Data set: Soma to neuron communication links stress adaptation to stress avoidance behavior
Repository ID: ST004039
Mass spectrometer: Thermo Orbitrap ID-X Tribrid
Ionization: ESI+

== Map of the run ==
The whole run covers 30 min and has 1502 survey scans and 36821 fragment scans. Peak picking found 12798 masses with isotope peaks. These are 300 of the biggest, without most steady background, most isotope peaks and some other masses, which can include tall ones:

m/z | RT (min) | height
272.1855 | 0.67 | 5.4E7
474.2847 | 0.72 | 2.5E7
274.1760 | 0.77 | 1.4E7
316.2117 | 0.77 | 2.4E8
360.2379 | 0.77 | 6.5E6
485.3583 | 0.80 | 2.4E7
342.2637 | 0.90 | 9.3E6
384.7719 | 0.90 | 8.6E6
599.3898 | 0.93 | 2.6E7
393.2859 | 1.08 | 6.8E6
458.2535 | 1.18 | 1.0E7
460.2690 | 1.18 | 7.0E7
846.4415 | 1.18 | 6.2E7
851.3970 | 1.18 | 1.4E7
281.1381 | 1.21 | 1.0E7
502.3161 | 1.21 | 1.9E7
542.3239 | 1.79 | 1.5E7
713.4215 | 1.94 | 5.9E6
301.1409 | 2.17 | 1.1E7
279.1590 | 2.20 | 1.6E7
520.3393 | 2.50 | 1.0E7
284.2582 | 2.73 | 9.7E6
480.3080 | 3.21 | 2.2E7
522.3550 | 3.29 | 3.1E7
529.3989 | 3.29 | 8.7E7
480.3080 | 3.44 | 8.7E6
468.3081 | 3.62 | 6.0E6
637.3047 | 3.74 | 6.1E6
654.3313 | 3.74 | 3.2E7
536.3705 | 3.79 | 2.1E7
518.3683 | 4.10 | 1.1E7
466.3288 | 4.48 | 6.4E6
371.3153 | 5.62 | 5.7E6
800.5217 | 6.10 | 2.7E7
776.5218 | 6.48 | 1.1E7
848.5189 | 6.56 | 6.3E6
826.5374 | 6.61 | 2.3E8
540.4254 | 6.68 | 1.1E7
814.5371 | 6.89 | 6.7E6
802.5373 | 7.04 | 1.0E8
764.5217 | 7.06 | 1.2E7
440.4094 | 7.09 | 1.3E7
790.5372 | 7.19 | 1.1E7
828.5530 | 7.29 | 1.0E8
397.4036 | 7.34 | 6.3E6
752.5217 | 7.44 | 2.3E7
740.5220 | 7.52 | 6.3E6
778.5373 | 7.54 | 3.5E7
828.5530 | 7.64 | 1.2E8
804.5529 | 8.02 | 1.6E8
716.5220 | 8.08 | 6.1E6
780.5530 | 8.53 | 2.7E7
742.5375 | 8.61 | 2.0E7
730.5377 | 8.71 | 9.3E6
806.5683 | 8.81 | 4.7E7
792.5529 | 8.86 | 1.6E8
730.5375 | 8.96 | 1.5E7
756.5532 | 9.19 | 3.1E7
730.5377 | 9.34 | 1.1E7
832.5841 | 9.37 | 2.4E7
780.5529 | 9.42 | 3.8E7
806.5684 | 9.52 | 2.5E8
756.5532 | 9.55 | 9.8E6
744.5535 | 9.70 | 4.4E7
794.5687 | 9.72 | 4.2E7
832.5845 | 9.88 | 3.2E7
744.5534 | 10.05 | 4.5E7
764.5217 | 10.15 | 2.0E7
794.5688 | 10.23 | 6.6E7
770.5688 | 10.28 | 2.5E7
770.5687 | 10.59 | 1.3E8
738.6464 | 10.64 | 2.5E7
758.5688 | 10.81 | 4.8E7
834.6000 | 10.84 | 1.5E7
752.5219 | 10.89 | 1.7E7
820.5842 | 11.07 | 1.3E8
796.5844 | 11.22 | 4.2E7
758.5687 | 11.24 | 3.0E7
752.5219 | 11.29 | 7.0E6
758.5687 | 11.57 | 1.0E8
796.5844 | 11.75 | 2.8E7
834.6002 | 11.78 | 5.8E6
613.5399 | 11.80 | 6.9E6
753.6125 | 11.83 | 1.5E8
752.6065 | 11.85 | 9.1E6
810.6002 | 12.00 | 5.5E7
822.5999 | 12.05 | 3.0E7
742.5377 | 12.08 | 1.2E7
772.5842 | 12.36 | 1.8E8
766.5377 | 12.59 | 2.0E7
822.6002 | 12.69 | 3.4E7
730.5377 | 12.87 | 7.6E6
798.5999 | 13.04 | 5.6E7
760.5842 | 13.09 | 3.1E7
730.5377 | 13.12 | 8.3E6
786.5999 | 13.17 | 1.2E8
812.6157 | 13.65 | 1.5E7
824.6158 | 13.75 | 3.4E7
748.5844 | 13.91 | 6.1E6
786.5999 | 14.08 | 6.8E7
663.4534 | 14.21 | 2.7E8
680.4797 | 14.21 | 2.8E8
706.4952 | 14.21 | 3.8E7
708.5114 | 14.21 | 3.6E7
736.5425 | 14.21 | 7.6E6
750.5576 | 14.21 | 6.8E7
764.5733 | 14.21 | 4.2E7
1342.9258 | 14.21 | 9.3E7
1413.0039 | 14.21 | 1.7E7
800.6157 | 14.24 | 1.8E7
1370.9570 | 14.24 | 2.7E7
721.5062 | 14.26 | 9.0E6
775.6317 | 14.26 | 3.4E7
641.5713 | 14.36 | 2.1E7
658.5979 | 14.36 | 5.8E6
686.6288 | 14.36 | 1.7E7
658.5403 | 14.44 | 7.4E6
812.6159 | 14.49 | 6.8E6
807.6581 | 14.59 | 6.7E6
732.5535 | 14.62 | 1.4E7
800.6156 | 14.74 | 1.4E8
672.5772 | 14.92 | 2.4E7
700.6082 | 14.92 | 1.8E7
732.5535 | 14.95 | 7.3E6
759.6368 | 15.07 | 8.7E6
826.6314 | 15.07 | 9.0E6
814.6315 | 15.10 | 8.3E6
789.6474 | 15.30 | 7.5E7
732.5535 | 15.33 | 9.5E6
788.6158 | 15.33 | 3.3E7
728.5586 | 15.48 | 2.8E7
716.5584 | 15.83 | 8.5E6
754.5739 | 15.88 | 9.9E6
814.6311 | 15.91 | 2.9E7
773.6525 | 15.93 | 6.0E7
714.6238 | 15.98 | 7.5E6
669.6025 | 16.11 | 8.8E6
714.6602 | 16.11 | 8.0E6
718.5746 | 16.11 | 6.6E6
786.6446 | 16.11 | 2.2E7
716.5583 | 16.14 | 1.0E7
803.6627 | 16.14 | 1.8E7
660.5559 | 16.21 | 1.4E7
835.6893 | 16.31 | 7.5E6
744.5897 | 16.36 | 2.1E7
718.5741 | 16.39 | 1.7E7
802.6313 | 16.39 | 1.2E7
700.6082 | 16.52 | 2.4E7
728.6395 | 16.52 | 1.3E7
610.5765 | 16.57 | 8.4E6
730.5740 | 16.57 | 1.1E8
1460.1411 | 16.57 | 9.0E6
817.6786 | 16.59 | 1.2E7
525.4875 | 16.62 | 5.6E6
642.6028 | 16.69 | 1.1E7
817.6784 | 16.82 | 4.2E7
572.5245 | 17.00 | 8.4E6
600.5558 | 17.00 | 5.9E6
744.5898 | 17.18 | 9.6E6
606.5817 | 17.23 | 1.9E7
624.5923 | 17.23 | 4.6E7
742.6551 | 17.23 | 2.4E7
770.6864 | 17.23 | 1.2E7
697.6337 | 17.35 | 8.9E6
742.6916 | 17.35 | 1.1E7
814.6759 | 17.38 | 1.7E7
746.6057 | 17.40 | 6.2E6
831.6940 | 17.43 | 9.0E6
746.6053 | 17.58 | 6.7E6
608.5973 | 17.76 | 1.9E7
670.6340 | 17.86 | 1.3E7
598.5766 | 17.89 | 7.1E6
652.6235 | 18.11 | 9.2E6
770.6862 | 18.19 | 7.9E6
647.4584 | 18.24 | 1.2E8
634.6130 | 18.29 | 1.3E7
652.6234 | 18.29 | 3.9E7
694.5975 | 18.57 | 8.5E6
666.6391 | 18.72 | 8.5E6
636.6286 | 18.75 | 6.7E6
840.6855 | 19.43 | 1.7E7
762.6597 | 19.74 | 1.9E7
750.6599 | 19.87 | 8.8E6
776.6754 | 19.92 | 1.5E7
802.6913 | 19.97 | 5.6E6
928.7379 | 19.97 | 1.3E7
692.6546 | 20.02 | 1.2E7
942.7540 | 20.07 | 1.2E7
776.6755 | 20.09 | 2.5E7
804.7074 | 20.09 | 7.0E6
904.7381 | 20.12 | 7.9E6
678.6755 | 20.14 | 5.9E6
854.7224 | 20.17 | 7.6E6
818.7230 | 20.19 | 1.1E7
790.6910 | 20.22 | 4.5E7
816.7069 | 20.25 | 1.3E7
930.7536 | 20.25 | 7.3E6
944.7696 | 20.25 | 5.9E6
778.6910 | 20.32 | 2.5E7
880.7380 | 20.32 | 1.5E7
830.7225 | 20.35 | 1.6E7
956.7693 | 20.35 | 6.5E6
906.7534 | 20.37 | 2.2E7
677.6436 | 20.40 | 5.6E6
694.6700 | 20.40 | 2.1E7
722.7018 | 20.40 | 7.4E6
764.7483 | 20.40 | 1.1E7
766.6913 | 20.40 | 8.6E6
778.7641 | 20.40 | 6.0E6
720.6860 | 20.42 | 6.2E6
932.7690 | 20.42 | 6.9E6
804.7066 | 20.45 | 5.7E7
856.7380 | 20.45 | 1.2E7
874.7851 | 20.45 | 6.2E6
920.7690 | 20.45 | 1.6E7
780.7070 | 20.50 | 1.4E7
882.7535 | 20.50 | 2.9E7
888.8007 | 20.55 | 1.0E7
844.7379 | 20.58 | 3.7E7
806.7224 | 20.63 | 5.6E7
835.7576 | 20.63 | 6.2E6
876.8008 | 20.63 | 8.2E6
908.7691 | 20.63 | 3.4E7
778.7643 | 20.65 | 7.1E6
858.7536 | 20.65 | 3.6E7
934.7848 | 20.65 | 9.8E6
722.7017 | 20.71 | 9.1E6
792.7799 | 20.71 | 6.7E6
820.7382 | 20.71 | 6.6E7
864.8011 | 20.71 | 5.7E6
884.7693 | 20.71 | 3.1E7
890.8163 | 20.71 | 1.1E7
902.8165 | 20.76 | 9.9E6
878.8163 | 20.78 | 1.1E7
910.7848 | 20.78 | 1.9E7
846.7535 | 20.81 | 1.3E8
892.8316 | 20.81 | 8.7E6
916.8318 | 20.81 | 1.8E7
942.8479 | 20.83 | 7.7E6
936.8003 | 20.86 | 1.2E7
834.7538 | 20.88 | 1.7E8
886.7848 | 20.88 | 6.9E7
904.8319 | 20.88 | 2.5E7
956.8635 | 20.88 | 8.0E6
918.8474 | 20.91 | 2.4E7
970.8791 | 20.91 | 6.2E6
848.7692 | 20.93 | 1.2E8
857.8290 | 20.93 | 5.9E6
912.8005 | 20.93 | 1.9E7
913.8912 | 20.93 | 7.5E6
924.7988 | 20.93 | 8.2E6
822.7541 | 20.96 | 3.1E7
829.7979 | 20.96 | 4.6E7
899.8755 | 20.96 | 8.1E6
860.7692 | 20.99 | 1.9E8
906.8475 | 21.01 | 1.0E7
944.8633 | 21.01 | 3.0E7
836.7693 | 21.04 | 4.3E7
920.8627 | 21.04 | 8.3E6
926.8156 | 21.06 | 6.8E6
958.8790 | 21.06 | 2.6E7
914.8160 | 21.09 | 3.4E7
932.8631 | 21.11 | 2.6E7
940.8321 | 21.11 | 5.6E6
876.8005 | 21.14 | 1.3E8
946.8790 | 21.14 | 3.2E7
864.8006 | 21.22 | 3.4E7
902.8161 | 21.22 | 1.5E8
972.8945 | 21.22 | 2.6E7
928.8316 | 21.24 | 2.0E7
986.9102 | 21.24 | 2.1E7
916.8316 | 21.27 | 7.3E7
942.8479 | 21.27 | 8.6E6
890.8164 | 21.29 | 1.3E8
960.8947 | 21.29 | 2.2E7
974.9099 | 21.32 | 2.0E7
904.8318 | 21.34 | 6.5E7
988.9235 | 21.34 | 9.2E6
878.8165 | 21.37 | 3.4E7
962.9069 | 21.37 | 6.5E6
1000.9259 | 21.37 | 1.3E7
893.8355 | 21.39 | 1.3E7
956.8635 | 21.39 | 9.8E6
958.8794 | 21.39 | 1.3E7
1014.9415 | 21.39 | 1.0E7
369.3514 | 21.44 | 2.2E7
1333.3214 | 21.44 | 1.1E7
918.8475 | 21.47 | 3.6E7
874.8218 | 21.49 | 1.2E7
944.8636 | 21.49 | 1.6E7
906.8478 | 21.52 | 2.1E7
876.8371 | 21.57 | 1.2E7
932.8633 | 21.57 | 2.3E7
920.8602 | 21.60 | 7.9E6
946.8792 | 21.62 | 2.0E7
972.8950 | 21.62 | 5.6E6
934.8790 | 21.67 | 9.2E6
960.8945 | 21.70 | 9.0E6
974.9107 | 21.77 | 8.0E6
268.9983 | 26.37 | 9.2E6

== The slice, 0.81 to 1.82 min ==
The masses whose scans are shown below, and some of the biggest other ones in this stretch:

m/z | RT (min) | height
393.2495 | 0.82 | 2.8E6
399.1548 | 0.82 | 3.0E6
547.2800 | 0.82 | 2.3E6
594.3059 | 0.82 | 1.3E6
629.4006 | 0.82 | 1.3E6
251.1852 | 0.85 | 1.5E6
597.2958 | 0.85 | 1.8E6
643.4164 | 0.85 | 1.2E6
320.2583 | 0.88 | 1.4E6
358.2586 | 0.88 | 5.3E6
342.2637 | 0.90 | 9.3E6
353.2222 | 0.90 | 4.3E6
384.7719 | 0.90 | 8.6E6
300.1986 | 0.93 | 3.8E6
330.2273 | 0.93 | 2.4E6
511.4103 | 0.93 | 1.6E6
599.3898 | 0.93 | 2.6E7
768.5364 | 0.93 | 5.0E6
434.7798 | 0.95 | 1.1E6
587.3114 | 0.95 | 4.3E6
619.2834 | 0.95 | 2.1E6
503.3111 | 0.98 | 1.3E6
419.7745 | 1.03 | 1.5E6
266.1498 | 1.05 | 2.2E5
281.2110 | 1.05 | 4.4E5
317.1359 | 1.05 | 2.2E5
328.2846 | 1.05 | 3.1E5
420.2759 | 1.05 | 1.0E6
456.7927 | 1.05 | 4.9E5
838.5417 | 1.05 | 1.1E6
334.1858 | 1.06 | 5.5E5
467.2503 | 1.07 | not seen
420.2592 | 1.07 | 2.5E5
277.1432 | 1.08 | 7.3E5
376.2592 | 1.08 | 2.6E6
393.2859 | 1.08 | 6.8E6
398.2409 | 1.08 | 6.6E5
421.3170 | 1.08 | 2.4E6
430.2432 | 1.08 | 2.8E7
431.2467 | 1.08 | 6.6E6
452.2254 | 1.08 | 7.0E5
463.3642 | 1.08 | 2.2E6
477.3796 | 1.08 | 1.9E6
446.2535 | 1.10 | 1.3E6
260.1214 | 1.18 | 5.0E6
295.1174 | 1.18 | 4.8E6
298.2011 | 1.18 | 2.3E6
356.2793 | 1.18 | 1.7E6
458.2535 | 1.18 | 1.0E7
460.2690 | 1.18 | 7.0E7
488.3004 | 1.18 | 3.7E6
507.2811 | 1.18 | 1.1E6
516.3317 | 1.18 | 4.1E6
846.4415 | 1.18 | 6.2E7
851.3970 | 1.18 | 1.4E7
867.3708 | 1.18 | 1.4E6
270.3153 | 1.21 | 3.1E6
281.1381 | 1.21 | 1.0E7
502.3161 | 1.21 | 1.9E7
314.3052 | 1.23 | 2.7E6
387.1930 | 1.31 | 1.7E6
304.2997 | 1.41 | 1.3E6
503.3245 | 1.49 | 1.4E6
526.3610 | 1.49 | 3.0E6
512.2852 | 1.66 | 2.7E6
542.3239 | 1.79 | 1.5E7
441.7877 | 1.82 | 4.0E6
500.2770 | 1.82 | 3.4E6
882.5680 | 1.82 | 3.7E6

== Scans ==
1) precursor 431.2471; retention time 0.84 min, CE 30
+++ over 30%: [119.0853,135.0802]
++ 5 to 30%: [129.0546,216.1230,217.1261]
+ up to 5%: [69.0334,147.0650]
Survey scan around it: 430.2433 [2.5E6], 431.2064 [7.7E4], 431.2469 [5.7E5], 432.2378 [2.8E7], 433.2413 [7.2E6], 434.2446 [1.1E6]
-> Tentative composition C21H36NO8+. The selected precursor is its M+1 isotope peak. Estimated probability 0.90.

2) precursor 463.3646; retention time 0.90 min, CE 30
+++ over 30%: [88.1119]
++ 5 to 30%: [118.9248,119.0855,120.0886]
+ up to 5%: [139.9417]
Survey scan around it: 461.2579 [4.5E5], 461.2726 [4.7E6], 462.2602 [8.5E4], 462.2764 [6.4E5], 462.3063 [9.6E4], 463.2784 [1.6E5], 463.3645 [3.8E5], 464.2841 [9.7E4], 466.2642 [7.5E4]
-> Fragments with one fitting formula: 119.0855 C9H11+, 88.1119 C5H14N+.

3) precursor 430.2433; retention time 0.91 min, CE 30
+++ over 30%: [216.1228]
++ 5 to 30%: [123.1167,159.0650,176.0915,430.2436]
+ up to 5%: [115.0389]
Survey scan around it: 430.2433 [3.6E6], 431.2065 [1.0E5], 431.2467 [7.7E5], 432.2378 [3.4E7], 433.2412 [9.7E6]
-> [M+H]+ of C21H35NO8, probably COC(=O)CCC(=O)OCCN1C(C)(C)CC(OC(=O)CCC(=O)OC)CC1(C)C. Estimated probability 0.77. Class: Carboxylic acids and derivatives.
Fragment ions: 115.0389 C5H7O3+; 123.1167 C9H15+; 159.0650 C7H11O4+; 176.0915 C7H14NO4+; 216.1228 C10H18NO4+; 430.2436 C21H36NO8+ (precursor)
Candidates for C21H35NO8 [M+H]+, with the chance of each: COC(=O)CCC(=O)OCCN1C(C)(C)CC(OC(=O)CCC(=O)OC)CC1(C)C 77%; not listed 23%

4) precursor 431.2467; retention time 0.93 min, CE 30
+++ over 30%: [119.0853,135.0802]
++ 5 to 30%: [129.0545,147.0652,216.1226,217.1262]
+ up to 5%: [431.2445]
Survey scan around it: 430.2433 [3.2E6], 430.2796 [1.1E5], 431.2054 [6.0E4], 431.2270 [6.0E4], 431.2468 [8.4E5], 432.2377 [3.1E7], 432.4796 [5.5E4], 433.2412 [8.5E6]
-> Composition C21H36NO8+; not identified further. The selected precursor is its M+1 isotope peak. Estimated probability 0.97.

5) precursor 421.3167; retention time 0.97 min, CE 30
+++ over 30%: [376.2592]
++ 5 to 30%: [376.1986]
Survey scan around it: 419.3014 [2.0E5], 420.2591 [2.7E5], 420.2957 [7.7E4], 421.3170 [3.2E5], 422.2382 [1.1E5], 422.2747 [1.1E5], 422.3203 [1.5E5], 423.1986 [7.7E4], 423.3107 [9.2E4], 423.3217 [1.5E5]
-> Tentative composition C23H41N4O3+. This scan alone may not settle the call. Estimated probability 0.83.
Fragment ions: 376.2592 C21H34N3O3+

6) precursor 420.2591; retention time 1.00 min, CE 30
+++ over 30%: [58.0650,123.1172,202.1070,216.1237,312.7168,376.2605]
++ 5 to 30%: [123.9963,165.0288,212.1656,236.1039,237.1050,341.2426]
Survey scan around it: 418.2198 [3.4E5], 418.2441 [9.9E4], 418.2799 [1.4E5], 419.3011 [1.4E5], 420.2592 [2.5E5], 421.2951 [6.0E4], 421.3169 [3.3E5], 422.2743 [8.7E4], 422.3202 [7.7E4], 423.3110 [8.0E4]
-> Fragments with one fitting formula: 165.0288 C7H5N2O3+, 58.0650 C3H8N+.

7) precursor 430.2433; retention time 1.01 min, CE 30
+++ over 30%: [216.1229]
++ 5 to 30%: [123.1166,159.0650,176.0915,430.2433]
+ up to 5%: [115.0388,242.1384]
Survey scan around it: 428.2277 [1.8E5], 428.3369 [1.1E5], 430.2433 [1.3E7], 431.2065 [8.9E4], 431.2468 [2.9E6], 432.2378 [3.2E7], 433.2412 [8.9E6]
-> [M+H]+ of C21H35NO8, probably COC(=O)CCC(=O)OCCN1C(C)(C)CC(OC(=O)CCC(=O)OC)CC1(C)C. Estimated probability 0.78. Class: Carboxylic acids and derivatives.
Fragment ions: 115.0388 C5H7O3+; 123.1166 C9H15+; 159.0650 C7H11O4+; 176.0915 C7H14NO4+; 216.1229 C10H18NO4+; 242.1384 C12H20NO4+; 430.2433 C21H36NO8+ (precursor)
Candidates for C21H35NO8 [M+H]+, with the chance of each: COC(=O)CCC(=O)OCCN1C(C)(C)CC(OC(=O)CCC(=O)OC)CC1(C)C 78%; not listed 22%

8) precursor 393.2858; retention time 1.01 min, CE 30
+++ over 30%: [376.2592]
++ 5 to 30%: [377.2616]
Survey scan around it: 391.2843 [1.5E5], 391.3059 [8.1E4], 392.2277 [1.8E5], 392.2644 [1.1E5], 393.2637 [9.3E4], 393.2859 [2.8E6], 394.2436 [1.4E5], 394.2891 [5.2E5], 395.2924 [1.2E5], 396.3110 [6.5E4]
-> Tentative composition C21H37N4O3+. Estimated probability 0.60.
Fragment ions: 376.2592 C21H34N3O3+
Candidates for C21H33N3O3 [M+NH4]+, with the chance of each: CC(C)(C)C(=O)Nc1cc(NC(=O)C(C)(C)C)cc(NC(=O)C(C)(C)C)c1 46%; not listed 54%

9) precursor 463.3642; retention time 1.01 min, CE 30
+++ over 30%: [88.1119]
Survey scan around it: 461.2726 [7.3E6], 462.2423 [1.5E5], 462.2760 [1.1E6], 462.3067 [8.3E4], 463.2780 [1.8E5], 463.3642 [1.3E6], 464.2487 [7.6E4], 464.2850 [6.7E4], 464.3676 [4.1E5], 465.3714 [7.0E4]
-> Fragments with one fitting formula: 88.1119 C5H14N+. Tentative formulas, best first: C26H47N4O3+ 0.83. If right, neutral C26H46N4O3, [M+H]+.

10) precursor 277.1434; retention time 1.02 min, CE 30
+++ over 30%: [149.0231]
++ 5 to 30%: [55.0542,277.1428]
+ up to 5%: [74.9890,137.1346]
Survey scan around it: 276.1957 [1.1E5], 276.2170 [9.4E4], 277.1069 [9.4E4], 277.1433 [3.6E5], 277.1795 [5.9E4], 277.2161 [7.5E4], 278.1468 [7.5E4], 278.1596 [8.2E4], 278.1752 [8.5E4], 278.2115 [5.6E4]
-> Tentative composition C16H21O4+. Estimated probability 0.85.
Fragment ions: 55.0542 C4H7+; 149.0231 C8H5O3+; 277.1428 C16H21O4+ (precursor)
Candidates, with the chance of each: Mono(2-ethyl-5-hydroxyhexyl)phthalate, CCC(CCC(C)O)COC(=O)c1ccccc1C(=O)O as [M+H-H2O]+ 9%; CC1(C)CCC(OC(=O)c2ccccc2C(=O)O)CC1 as [M+H]+ 5%; not listed 86%

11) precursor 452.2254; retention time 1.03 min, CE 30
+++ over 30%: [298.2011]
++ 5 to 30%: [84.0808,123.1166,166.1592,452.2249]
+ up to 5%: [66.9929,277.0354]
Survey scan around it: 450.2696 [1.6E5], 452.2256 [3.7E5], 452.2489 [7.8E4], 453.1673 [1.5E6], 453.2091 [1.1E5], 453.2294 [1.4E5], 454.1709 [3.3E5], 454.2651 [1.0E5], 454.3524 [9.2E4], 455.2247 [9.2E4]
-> Comes out with scan 3, and together they fit one molecule, C21H35NO8, as [M+H]+ there and [M+Na]+ here. [M+Na]+ of C21H35NO8; best candidate, uncertain: COC(=O)CCC(=O)OCCN1C(C)(C)CC(OC(=O)CCC(=O)OC)CC1(C)C. Estimated probability 0.51.
Fragment ions: 84.0808 C5H10N+; 123.1166 C9H15+; 166.1592 C11H20N+; 298.2011 C16H28NO4+; 452.2249 C21H35NNaO8+ (precursor)
Candidates for C21H35NO8 [M+Na]+, with the chance of each: COC(=O)CCC(=O)OCCN1C(C)(C)CC(OC(=O)CCC(=O)OC)CC1(C)C 51%; not listed 49%

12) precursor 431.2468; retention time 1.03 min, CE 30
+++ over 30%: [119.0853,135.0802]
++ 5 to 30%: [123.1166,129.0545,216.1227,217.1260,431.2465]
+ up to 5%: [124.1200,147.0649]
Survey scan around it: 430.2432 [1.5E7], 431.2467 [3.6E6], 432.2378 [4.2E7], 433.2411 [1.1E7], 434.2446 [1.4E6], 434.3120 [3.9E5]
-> [M+H]+ of C21H35NO8, probably COC(=O)CCC(=O)OCCN1C(C)(C)CC(OC(=O)CCC(=O)OC)CC1(C)C. The selected precursor is its M+1 isotope peak. Estimated probability 0.73.

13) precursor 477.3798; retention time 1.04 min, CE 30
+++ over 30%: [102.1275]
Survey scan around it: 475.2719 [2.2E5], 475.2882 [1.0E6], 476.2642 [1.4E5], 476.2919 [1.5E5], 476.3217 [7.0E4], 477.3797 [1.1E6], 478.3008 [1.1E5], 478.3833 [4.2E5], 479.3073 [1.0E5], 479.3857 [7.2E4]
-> Fragments with one fitting formula: 102.1275 C6H16N+. Tentative formulas, best first: C27H49N4O3+ 0.72. If right, neutral C27H48N4O3, [M+H]+.

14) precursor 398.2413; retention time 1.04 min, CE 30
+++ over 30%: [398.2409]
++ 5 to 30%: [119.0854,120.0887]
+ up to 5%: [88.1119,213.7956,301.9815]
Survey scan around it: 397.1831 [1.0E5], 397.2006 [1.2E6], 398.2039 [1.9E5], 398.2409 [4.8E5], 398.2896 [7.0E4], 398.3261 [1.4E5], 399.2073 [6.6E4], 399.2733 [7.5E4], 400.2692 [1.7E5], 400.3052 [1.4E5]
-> Appears at about the same time as scan 8, and together they fit one molecule, C21H33N3O3, as [M+NH4]+ there and [M+Na]+ here. The ion is then C21H33N3NaO3+.
Fragment ions: 88.1119 C5H14N+; 119.0854 C9H11+; 398.2409 C21H33N3NaO3+ (precursor)

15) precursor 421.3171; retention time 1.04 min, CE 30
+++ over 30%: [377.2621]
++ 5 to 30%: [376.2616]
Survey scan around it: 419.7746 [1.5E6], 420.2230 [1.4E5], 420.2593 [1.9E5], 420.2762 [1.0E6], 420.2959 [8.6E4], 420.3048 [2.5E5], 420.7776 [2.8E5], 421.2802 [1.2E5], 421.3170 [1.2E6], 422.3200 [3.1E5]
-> Tentative composition C23H41N4O3+. This scan alone may not settle the call. Much of the strong signal is not assigned to this ion.

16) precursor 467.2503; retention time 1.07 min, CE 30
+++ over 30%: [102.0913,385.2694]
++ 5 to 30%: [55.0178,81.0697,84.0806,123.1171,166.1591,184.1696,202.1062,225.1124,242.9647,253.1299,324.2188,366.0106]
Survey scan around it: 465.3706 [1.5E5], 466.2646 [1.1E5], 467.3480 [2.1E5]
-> Fragments with one fitting formula: 166.1591 C11H20N+, 102.0913 C5H12NO+, 84.0806 C5H10N+, 81.0697 C6H9+, 55.0178 C3H3O+.

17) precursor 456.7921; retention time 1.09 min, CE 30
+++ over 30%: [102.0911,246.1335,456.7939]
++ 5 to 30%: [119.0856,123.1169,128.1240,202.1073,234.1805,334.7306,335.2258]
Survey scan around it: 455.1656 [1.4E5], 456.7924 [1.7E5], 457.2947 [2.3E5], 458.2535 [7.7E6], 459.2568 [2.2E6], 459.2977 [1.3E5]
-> Fragments with one fitting formula: 123.1169 C9H15+, 119.0856 C9H11+, 102.0911 C5H12NO+. The spectrum may be mixed.

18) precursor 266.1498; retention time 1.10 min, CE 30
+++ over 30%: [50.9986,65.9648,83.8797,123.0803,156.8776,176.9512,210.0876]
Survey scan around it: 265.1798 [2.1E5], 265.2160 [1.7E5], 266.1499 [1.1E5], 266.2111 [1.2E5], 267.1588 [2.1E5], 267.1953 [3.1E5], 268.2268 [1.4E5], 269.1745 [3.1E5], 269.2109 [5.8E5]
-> Tentative composition C13H20N3O3+. This scan alone may not settle the call. Much of the strong signal is not assigned to this ion. The spectrum may be mixed.

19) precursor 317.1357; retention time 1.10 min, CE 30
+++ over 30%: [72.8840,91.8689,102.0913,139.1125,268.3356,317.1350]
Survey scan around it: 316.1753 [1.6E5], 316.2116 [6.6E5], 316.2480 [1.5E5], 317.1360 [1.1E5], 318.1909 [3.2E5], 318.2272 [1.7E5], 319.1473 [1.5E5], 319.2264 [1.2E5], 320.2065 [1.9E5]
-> Tentative composition C16H22NaO5+. Another ion of the same compound would help confirm this. Much of the strong signal is not assigned to this ion.

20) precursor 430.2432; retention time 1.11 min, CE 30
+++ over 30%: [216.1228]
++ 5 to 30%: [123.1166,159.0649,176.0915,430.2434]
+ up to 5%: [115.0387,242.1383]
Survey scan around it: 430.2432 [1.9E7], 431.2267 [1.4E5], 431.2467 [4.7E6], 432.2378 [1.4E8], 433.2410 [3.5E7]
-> [M+H]+ of C21H35NO8, probably COC(=O)CCC(=O)OCCN1C(C)(C)CC(OC(=O)CCC(=O)OC)CC1(C)C. Estimated probability 0.78.
Fragment ions: 115.0387 C5H7O3+; 123.1166 C9H15+; 159.0649 C7H11O4+; 176.0915 C7H14NO4+; 216.1228 C10H18NO4+; 242.1383 C12H20NO4+; 430.2434 C21H36NO8+ (precursor)
Candidates for C21H35NO8 [M+H]+, with the chance of each: COC(=O)CCC(=O)OCCN1C(C)(C)CC(OC(=O)CCC(=O)OC)CC1(C)C 78%; not listed 22%

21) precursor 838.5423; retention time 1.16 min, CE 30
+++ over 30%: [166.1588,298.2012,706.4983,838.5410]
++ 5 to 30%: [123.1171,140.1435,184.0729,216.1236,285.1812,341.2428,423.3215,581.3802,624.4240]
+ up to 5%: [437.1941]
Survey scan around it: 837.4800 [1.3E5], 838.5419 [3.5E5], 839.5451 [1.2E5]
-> Precursor loses C5H8O4 to 706.4983. Fragments with one fitting formula: 166.1588 C11H20N+, 140.1435 C9H18N+, 123.1171 C9H15+.

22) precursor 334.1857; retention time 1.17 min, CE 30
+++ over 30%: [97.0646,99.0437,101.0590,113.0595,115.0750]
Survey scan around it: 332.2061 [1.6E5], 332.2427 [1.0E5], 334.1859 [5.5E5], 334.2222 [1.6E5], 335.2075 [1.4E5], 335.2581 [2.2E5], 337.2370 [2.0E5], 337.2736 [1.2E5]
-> Composition C15H28NO7+; not identified further. Estimated probability 0.93.
Fragment ions: 97.0646 C6H9O+; 99.0437 C5H7O2+; 101.0590 C5H9O2+; 113.0595 C6H9O2+; 115.0750 C6H11O2+

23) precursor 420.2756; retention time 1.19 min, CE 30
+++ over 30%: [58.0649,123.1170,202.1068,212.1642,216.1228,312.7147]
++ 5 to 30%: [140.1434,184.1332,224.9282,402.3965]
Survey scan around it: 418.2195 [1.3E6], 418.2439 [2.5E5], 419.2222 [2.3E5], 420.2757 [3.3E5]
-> Fragments with one fitting formula: 140.1434 C9H18N+, 123.1170 C9H15+, 58.0649 C3H8N+.

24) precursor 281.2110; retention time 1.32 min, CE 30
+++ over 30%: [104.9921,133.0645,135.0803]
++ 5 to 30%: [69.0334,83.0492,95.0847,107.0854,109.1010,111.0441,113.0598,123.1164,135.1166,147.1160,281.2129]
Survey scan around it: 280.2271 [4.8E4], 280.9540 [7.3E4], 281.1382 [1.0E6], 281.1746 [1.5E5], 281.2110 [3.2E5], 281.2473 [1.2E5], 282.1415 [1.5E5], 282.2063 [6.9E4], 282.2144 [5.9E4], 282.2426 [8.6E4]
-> Tentative composition C17H29O3+. Estimated probability 0.85. The spectrum may be mixed.
Fragment ions: 69.0334 C4H5O+; 83.0492 C5H7O+; 95.0847 C7H11+; 107.0854 C8H11+; 109.1010 C8H13+; 111.0441 C6H7O2+; 113.0598 C6H9O2+; 123.1164 C9H15+; 133.0645 C9H9O+; 135.0803 C9H11O+; 135.1166 C10H15+; 147.1160 C11H15+; 281.2129 C17H29O3+ (precursor)

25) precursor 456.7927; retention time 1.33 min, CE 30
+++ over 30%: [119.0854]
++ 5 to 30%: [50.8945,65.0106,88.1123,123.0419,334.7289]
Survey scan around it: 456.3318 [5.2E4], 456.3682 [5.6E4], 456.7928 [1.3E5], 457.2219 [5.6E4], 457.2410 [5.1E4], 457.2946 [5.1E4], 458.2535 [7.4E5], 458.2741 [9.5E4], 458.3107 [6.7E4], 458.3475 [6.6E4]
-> Fragments with one fitting formula: 119.0854 C9H11+, 88.1123 C5H14N+. The spectrum may be mixed.

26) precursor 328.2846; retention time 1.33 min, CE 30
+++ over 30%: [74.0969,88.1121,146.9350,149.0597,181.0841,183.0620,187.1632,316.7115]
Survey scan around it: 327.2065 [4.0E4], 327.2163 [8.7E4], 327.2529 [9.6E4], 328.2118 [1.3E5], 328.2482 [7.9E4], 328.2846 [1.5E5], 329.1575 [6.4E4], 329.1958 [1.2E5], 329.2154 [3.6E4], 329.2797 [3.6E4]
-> Tentative composition C19H38NO3+. The spectrum may be mixed.

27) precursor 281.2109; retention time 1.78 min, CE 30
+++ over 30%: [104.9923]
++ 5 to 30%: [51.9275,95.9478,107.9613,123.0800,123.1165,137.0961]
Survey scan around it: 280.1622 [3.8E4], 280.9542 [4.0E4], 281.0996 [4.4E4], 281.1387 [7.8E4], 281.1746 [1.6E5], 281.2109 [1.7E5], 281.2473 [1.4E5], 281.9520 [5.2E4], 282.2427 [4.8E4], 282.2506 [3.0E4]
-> Composition C17H29O3+; not identified further. This scan alone may not settle the call. Much of the strong signal is not assigned to this ion. The spectrum may be mixed.

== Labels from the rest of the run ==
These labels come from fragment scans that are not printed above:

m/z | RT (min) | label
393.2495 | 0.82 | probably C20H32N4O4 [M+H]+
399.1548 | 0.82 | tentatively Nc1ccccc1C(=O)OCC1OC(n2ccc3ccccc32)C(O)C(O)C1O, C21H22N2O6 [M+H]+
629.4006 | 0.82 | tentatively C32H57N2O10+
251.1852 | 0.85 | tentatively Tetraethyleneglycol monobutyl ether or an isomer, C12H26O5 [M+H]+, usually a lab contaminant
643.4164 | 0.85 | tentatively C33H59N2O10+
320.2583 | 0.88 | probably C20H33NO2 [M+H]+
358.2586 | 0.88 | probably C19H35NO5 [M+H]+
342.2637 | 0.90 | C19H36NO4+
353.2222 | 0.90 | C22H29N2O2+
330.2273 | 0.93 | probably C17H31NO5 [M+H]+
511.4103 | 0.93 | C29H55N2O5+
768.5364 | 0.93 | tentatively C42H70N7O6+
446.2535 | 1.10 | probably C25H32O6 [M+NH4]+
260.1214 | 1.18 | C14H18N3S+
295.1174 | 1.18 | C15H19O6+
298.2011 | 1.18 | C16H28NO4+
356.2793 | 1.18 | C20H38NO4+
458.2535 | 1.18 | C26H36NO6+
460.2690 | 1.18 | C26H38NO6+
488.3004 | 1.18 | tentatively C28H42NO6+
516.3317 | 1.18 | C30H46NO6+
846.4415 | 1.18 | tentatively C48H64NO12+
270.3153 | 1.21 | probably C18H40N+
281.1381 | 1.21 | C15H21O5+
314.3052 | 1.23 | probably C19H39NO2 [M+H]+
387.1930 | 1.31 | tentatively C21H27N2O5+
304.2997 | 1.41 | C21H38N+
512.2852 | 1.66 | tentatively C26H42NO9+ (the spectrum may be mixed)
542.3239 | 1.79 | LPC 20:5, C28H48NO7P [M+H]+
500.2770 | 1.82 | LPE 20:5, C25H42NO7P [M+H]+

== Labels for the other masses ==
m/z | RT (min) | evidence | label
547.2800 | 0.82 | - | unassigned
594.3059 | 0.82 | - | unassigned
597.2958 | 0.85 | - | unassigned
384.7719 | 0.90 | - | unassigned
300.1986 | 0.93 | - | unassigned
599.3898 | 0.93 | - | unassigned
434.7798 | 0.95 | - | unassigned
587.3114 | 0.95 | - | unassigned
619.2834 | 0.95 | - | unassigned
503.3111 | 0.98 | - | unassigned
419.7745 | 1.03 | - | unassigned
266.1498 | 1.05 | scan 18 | tentatively C13H20N3O3+ (the spectrum may be mixed)
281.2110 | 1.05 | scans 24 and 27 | tentatively C17H29O3+ (the spectrum may be mixed)
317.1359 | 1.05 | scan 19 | tentatively C16H22NaO5+ (the spectrum may be mixed)
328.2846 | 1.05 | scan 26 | tentatively C19H38NO3+ (the spectrum may be mixed)
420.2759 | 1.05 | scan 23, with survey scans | probably an isotope peak of 419.7745
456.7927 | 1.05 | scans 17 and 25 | unassigned
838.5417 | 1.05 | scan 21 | unassigned
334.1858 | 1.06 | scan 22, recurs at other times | C15H28NO7+ (perhaps background, or a peak's tail)
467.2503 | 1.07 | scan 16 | unassigned
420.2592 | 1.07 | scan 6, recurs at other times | unassigned (perhaps background, or a peak's tail)
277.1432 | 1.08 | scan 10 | tentatively C16H21O4+
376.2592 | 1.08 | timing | probably [M+H]+ of the molecule that gives 393.2859 (tentatively C21H33N3O3)
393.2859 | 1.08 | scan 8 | tentatively C21H37N4O3+, which with 376.2592 and 398.2409 fits [M+NH4]+ of C21H33N3O3
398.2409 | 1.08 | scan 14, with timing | probably [M+Na]+ of the molecule that gives 393.2859 (tentatively C21H33N3O3)
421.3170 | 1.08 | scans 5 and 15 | tentatively C23H41N4O3+
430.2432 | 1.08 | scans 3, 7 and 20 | likely COC(=O)CCC(=O)OCCN1C(C)(C)CC(OC(=O)CCC(=O)OC)CC1(C)C, C21H35NO8 [M+H]+, usually a lab contaminant
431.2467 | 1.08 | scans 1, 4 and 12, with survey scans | probably an isotope peak of 430.2432
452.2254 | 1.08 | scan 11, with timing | probably [M+Na]+ of the molecule that gives 430.2432 (C21H35NO8), usually a lab contaminant
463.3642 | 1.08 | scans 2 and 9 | unassigned
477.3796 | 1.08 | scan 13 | unassigned
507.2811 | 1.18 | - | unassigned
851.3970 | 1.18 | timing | probably [M+Na]+ of the molecule that gives 846.4415 (tentatively C48H60O12)
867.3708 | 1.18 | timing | probably [M+K]+ of the molecule that gives 846.4415 (tentatively C48H60O12)
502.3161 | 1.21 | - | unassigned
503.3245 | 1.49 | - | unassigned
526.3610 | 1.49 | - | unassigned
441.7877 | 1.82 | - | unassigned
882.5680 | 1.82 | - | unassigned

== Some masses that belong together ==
- At 1.08 min, 2 masses probably come from one molecule, likely COC(=O)CCC(=O)OCCN1C(C)(C)CC(OC(=O)CCC(=O)OC)CC1(C)C (C21H35NO8), usually a lab contaminant: 430.2432 [M+H]+ and 452.2254 [M+Na]+.
- At 1.08 min, 3 masses probably come from one molecule, C21H33N3O3: 393.2859 [M+NH4]+, 376.2592 [M+H]+ and 398.2409 [M+Na]+.
- At 1.18 min, 3 masses probably come from one molecule, C48H60O12: 846.4415 [M+NH4]+, 851.3970 [M+Na]+ and 867.3708 [M+K]+.